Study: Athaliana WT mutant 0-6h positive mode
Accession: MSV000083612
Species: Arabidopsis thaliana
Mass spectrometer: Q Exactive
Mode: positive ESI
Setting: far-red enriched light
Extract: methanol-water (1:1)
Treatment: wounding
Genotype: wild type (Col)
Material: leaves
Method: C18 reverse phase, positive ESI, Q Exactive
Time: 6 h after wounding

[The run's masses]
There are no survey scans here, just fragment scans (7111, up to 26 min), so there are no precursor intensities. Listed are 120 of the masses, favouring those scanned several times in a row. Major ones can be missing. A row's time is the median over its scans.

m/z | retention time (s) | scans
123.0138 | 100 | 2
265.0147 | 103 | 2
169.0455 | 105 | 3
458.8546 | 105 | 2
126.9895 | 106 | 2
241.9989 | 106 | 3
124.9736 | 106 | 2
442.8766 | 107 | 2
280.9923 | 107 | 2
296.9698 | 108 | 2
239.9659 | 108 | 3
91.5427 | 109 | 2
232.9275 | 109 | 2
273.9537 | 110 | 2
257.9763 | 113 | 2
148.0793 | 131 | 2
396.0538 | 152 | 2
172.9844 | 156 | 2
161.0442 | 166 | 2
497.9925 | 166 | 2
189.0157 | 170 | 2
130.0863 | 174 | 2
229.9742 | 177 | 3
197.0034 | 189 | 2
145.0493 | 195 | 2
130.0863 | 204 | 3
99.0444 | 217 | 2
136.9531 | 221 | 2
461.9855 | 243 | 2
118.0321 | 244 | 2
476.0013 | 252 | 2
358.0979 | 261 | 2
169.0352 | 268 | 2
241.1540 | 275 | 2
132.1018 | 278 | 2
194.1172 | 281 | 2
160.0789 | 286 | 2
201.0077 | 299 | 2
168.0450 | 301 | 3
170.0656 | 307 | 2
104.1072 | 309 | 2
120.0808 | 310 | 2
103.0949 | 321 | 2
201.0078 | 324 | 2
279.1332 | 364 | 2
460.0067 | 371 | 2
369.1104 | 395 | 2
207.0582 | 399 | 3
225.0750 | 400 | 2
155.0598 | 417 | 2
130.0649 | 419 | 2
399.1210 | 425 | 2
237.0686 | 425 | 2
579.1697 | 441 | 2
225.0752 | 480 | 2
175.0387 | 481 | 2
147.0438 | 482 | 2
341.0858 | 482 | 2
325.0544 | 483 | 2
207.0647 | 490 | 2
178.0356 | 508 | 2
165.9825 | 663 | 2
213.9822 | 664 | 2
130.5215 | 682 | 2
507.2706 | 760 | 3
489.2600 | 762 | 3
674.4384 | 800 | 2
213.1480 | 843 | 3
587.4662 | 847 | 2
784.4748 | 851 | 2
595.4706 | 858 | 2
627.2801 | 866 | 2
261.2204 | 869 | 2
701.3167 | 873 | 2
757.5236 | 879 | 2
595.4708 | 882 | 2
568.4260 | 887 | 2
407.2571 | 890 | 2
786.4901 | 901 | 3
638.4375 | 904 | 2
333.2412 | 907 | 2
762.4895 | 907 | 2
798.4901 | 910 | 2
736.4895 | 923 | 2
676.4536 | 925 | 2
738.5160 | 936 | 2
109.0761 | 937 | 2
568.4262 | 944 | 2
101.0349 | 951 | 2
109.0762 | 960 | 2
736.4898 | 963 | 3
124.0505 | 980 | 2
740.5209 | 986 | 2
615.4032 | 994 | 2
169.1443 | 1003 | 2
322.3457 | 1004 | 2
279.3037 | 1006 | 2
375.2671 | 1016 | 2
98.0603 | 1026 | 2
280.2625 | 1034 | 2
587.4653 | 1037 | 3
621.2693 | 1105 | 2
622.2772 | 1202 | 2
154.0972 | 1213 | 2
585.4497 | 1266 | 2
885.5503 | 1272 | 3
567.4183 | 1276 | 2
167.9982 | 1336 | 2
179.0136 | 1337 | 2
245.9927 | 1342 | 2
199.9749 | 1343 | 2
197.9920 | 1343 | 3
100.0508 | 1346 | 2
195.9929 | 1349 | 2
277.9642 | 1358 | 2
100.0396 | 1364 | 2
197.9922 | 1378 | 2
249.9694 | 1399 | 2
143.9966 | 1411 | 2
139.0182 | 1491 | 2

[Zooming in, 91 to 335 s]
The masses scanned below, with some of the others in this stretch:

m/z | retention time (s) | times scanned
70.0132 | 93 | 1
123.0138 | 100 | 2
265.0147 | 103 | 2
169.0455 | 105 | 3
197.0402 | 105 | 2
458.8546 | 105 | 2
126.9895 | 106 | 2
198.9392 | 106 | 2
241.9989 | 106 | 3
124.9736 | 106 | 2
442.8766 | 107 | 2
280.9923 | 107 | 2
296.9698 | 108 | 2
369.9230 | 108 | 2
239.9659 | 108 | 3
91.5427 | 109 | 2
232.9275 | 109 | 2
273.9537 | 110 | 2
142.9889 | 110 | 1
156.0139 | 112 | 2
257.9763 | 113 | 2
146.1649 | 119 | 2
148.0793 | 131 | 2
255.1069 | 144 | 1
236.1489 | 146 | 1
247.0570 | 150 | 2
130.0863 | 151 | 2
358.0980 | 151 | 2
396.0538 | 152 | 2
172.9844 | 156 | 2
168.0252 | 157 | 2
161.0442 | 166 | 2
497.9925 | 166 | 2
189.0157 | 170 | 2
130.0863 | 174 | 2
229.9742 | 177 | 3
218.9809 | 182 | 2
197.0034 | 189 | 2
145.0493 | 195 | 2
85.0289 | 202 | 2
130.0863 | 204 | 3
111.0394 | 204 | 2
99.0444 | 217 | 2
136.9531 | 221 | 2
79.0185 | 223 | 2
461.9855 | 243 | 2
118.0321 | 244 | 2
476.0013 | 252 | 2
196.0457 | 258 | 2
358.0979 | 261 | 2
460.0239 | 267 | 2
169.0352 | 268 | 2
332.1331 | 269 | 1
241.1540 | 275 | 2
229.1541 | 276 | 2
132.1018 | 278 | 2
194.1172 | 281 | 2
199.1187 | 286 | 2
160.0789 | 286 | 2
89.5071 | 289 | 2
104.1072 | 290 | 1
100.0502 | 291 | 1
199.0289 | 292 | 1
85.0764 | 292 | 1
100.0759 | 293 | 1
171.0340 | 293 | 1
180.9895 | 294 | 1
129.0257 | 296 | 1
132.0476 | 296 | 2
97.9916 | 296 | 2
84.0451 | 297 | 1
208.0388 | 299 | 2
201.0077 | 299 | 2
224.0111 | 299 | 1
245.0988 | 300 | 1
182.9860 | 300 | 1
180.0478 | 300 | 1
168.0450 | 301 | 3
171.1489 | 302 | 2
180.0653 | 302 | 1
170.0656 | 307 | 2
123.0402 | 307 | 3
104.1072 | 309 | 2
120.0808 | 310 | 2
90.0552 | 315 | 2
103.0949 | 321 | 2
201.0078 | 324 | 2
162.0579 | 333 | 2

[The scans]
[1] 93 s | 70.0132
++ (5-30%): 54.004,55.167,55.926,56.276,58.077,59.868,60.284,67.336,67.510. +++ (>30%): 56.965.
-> Likely inorganic or metal-containing ion.

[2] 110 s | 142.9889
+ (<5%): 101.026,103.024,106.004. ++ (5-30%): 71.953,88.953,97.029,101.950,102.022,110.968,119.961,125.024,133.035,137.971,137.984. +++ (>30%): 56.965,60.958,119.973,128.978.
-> Likely inorganic or metal-containing ion.

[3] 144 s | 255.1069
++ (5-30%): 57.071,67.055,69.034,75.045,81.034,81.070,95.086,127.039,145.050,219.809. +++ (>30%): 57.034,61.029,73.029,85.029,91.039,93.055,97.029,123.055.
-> Likely formula C9H18O8 ([M+H]+, ion C9H19O8+).
Annotated peaks:
- m/z 57.034 C3H5O+
- m/z 57.071 C4H9+
- m/z 61.029 C2H5O2+
- m/z 67.055 C5H7+
- m/z 69.034 C4H5O+
- m/z 73.029 C3H5O2+
- m/z 75.045 C3H7O2+
- m/z 81.034 C5H5O+
- m/z 81.070 C6H9+
- m/z 85.029 C4H5O2+
- m/z 91.039 C3H7O3+
- m/z 93.055 C3H9O3+
- m/z 95.086 C7H11+
- m/z 97.029 C5H5O2+
- m/z 127.039 C6H7O3+
- m/z 145.050 C6H9O4+
Ranked candidates for C9H18O8 [M+H]+:
- OCC(O)COC1OC(CO)C(O)C(O)C1O 18%
- 2-(alpha-galactosyl)glycerol, OCC(CO)OC1OC(CO)C(O)C(O)C1O 12%
- something else 70%

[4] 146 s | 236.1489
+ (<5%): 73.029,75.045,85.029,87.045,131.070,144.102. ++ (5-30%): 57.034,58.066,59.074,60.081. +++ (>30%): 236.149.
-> The ion is C10H22NO5+. Likely class: Carboxylic acids and derivatives.
Annotated peaks:
- m/z 57.034 C3H5O+
- m/z 58.066 C3H8N+
- m/z 60.081 C3H10N+
- m/z 75.045 C3H7O2+
- m/z 85.029 C4H5O2+
- m/z 87.045 C4H7O2+
- m/z 236.149 C10H22NO5+ (precursor)

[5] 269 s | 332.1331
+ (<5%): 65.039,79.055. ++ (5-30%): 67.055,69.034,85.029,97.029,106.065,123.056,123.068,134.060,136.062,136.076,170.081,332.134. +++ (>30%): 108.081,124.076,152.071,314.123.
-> The ion is C14H22NO8+. Likely class: Pyridines and derivatives.
Annotated peaks:
- m/z 67.055 C5H7+
- m/z 69.034 C4H5O+
- m/z 85.029 C4H5O2+
- m/z 97.029 C5H5O2+
- m/z 106.065 C7H8N+
- m/z 108.081 C7H10N+
- m/z 124.076 C7H10NO+
- m/z 134.060 C8H8NO+
- m/z 136.062 C4H10NO4+
- m/z 136.076 C8H10NO+
- m/z 152.071 C8H10NO2+
- m/z 170.081 C8H12NO3+
- m/z 314.123 C14H20NO7+
- m/z 332.134 C14H22NO8+ (precursor)

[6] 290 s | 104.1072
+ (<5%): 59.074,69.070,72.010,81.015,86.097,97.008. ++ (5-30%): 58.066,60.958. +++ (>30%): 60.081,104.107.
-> C5H14NO, seen as [M]+; assigned to Choline, C[N+](C)(C)CCO. Likely class: Organonitrogen compounds.
Annotated peaks:
- m/z 58.066 C3H8N+ dimethyliminium
- m/z 60.081 C3H10N+ protonated trimethylamine
- m/z 86.097 C5H12N+
- m/z 104.107 C5H14NO+ (precursor)
Ranked candidates for C5H14NO [M]+:
- Choline, C[N+](C)(C)CCO 90%
- something else 10%

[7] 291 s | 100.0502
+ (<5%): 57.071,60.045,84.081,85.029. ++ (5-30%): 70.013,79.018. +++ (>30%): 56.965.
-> Best ion formula, uncertain: C3H6N3O+. This scan alone may not settle the call. Some main peaks are unassigned, so the spectrum may be mixed.

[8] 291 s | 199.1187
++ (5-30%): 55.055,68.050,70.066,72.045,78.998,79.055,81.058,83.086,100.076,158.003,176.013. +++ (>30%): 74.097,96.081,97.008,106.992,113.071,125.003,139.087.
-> Likely formula C8H14N4O2 ([M+H]+, ion C8H15N4O2+).
Annotated peaks:
- m/z 55.055 C4H7+
- m/z 68.050 C4H6N+
- m/z 70.066 C4H8N+
- m/z 72.045 C3H6NO+
- m/z 74.097 C4H12N+
- m/z 79.055 C6H7+
- m/z 83.086 C6H11+
- m/z 96.081 C6H10N+
- m/z 100.076 C5H10NO+
- m/z 113.071 C5H9N2O+
- m/z 139.087 C7H11N2O+

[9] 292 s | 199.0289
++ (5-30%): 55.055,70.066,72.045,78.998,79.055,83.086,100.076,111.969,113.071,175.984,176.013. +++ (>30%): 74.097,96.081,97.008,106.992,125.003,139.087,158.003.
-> By mass alone: 79.055 C6H7+, 72.045 C3H6NO+, 55.055 C4H7+. Formula: undetermined. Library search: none.

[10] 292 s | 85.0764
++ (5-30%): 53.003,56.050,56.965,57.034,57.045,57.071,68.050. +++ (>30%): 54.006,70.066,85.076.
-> Likely formula C4H8N2 ([M+H]+, ion C4H9N2+).

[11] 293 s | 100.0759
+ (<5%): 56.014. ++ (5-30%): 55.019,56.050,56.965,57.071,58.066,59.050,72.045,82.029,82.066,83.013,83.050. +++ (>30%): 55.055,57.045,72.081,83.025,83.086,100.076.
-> Best ion formula, uncertain: C5H10NO+.

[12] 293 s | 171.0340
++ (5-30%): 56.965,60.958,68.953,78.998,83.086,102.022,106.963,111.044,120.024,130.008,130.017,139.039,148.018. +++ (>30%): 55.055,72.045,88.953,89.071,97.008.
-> By mass alone: 111.044 C6H7O2+, 55.055 C4H7+. Formula: undetermined. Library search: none.

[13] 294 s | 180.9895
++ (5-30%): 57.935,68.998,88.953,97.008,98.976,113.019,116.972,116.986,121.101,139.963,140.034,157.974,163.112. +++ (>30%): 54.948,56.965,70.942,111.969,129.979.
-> Likely inorganic or metal-containing ion. This scan alone may not settle the call.

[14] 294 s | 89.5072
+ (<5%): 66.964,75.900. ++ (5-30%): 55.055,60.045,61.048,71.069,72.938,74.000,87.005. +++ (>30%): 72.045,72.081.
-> Formula: undetermined. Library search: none.

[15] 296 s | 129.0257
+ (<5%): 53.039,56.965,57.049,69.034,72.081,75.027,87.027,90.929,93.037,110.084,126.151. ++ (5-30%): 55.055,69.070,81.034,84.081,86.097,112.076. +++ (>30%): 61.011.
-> By mass alone: 81.034 C5H5O+, 55.055 C4H7+. Formula: undetermined. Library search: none.

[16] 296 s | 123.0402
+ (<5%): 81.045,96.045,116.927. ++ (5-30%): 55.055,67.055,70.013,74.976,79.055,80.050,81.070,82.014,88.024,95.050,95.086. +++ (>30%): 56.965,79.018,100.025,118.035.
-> Likely magnesium adduct ion: MgC4H7N2O+. This scan alone may not settle the call.

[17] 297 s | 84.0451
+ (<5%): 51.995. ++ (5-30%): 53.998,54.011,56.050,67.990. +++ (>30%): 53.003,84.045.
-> Likely formula C4H5NO ([M+H]+, ion C4H6NO+).
Annotated peaks:
- m/z 53.003 C3HO+
- m/z 53.998 C2NO+
- m/z 56.050 C3H6N+
- m/z 84.045 C4H6NO+ (precursor)

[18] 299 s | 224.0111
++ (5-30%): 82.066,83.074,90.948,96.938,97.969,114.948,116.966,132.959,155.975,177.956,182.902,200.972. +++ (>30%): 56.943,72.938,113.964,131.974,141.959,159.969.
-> Likely inorganic or metal-containing ion.

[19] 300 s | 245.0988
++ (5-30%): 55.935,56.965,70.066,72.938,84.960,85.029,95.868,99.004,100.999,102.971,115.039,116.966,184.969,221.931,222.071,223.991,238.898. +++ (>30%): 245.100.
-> Formula: undetermined. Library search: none.

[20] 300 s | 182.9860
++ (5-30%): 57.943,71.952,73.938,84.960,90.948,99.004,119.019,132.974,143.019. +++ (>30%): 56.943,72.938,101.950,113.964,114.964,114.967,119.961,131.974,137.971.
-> Likely inorganic or metal-containing ion.

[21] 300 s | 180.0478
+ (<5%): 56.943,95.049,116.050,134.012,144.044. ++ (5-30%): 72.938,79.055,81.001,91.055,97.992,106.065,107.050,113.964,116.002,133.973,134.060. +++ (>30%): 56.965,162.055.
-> By mass alone: 107.050 C7H7O+, 106.065 C7H8N+, 91.055 C7H7+, 79.055 C6H7+. Formula: undetermined. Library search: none.

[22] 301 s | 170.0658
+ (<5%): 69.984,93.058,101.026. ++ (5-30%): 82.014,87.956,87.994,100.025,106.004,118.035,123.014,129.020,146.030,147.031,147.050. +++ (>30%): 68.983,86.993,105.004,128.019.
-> Likely magnesium adduct ion: MgC6H12NO3+.

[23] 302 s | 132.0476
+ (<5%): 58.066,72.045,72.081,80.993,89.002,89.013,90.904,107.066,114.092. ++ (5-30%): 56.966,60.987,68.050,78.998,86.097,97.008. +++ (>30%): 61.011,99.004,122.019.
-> Best ion formula, uncertain: C5H10NOS+.

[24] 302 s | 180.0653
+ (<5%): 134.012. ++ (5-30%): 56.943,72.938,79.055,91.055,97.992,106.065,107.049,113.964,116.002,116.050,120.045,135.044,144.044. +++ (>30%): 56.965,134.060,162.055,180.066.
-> The ion is C9H10NO3+. Possibly formed in the source.
Annotated peaks:
- m/z 79.055 C6H7+
- m/z 91.055 C7H7+
- m/z 106.065 C7H8N+
- m/z 107.049 C7H7O+
- m/z 116.050 C8H6N+
- m/z 120.045 C7H6NO+
- m/z 134.060 C8H8NO+
- m/z 135.044 C8H7O2+
- m/z 144.044 C9H6NO+
- m/z 162.055 C9H8NO2+
- m/z 180.066 C9H10NO3+ (precursor)

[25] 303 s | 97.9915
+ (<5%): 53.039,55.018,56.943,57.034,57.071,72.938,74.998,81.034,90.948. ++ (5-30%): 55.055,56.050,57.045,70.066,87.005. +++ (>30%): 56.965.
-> Formula: undetermined. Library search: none.

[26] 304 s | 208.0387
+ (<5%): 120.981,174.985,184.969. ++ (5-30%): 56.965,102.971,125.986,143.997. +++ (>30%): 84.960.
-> Likely inorganic or metal-containing ion.

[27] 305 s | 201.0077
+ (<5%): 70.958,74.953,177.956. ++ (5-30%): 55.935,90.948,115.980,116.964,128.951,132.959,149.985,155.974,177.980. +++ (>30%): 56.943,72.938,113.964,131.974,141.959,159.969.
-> Likely inorganic or metal-containing ion.

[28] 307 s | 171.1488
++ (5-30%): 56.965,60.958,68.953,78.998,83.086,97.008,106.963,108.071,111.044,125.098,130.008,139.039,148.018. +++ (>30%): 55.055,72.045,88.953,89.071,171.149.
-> [M+H]+ of C9H18N2O; a weak lead is 3-Cyclohexyl-1,1-dimethylurea, CN(C)C(=O)NC1CCCCC1 or something close to it.
Annotated peaks:
- m/z 55.055 C4H7+
- m/z 72.045 C3H6NO+
- m/z 83.086 C6H11+
- m/z 89.071 C3H9N2O+
- m/z 171.149 C9H19N2O+ (precursor)
Ranked candidates for C9H18N2O [M+H]+:
- 3-Cyclohexyl-1,1-dimethylurea, CN(C)C(=O)NC1CCCCC1 25%
- something else 75%

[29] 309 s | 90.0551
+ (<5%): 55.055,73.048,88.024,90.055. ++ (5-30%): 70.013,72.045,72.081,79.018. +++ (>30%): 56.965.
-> Best ion formula, uncertain: C3H8NO2+. Some main peaks are unassigned, so the spectrum may be mixed.

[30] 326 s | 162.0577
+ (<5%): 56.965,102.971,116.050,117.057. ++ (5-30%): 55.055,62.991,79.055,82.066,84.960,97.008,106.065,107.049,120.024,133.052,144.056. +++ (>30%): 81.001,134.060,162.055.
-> Best ion formula, uncertain: C6H12NO2S+.

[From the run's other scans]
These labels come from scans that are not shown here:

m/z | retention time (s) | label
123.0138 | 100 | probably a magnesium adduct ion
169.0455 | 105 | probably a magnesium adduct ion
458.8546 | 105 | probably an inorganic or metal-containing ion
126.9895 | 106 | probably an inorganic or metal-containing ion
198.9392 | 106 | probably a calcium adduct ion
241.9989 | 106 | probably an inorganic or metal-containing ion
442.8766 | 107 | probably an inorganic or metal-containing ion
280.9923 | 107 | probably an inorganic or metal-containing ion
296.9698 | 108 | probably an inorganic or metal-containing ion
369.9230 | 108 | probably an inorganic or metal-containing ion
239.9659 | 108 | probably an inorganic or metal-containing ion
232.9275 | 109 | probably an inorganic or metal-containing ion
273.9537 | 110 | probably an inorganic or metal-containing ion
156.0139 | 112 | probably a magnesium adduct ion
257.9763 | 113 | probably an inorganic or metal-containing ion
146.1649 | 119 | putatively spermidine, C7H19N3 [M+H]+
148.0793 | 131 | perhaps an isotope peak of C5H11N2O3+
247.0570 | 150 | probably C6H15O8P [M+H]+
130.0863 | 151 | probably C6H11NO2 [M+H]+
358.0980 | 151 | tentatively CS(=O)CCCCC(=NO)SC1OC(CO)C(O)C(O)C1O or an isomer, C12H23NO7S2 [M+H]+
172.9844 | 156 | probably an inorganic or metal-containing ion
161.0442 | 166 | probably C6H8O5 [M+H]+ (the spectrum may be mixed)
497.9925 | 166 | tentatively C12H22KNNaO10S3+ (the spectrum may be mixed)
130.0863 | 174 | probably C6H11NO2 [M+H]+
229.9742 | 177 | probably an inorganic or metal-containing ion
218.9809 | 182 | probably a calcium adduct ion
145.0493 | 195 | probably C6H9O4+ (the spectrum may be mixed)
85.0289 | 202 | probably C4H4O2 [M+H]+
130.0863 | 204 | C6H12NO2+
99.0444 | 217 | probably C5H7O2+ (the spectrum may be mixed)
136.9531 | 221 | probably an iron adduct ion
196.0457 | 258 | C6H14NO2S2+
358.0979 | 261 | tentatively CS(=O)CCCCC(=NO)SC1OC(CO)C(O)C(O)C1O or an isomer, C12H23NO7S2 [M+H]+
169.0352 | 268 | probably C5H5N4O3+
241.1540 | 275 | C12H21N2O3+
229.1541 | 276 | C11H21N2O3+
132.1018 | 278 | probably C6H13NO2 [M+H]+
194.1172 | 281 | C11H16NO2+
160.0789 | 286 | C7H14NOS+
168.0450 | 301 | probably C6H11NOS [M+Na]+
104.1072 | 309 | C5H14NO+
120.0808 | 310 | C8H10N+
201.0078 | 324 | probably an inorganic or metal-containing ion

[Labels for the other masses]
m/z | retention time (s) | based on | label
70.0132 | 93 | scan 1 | probably an inorganic or metal-containing ion
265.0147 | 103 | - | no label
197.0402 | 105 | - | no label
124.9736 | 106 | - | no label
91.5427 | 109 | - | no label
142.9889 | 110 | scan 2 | probably an inorganic or metal-containing ion
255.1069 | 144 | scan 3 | probably C9H18O8 [M+H]+
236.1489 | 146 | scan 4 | C10H22NO5+
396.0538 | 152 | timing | probably [M+K]+ of the molecule that gives 358.0980 (tentatively CS(=O)CCCCC(=NO)SC1OC(CO)C(O)C(O)C1O or an isomer)
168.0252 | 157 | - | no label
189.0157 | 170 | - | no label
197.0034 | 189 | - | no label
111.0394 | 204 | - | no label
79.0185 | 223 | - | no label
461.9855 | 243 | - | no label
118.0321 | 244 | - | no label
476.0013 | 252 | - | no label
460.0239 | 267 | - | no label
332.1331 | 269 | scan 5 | C14H22NO8+
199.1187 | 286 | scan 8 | probably C8H14N4O2 [M+H]+
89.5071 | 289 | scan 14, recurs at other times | no label (perhaps background, or a peak's tail)
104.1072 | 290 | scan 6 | Choline, C5H14NO [M]+
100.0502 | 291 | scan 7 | tentatively C3H6N3O+ (the spectrum may be mixed)
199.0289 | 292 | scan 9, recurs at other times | no label (perhaps background, or a peak's tail)
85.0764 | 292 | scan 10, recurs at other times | probably C4H8N2 [M+H]+ (perhaps background, or a peak's tail)
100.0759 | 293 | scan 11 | tentatively C5H10NO+
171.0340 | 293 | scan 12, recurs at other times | no label (perhaps background, or a peak's tail)
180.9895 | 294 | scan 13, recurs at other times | probably an inorganic or metal-containing ion (perhaps background, or a peak's tail)
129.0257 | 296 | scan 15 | no label
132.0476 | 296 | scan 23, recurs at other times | tentatively C5H10NOS+ (perhaps background, or a peak's tail)
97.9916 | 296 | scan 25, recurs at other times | no label (perhaps background, or a peak's tail)
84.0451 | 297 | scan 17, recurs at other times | probably C4H5NO [M+H]+ (perhaps background, or a peak's tail)
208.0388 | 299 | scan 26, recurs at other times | probably an inorganic or metal-containing ion (perhaps background, or a peak's tail)
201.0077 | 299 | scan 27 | probably an inorganic or metal-containing ion
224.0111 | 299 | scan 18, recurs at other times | probably an inorganic or metal-containing ion (perhaps background, or a peak's tail)
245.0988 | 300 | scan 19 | no label
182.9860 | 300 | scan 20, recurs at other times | probably an inorganic or metal-containing ion (perhaps background, or a peak's tail)
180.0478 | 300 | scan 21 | no label
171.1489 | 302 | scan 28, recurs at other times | tentatively 3-Cyclohexyl-1,1-dimethylurea or an isomer, C9H18N2O [M+H]+ (perhaps background, or a peak's tail)
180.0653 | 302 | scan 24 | C9H10NO3+
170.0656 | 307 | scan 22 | probably a magnesium adduct ion
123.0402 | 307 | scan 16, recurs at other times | probably a magnesium adduct ion (perhaps background, or a peak's tail)
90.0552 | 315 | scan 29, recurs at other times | tentatively C3H8NO2+ (the spectrum may be mixed) (perhaps background, or a peak's tail)
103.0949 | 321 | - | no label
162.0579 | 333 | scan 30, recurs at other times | tentatively C6H12NO2S+ (perhaps background, or a peak's tail)

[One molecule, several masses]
- At 151 s, 2 masses probably come from one molecule, tentatively CS(=O)CCCCC(=NO)SC1OC(CO)C(O)C(O)C1O or an isomer (C12H23NO7S2): 358.0980 [M+H]+ and 396.0538 [M+K]+.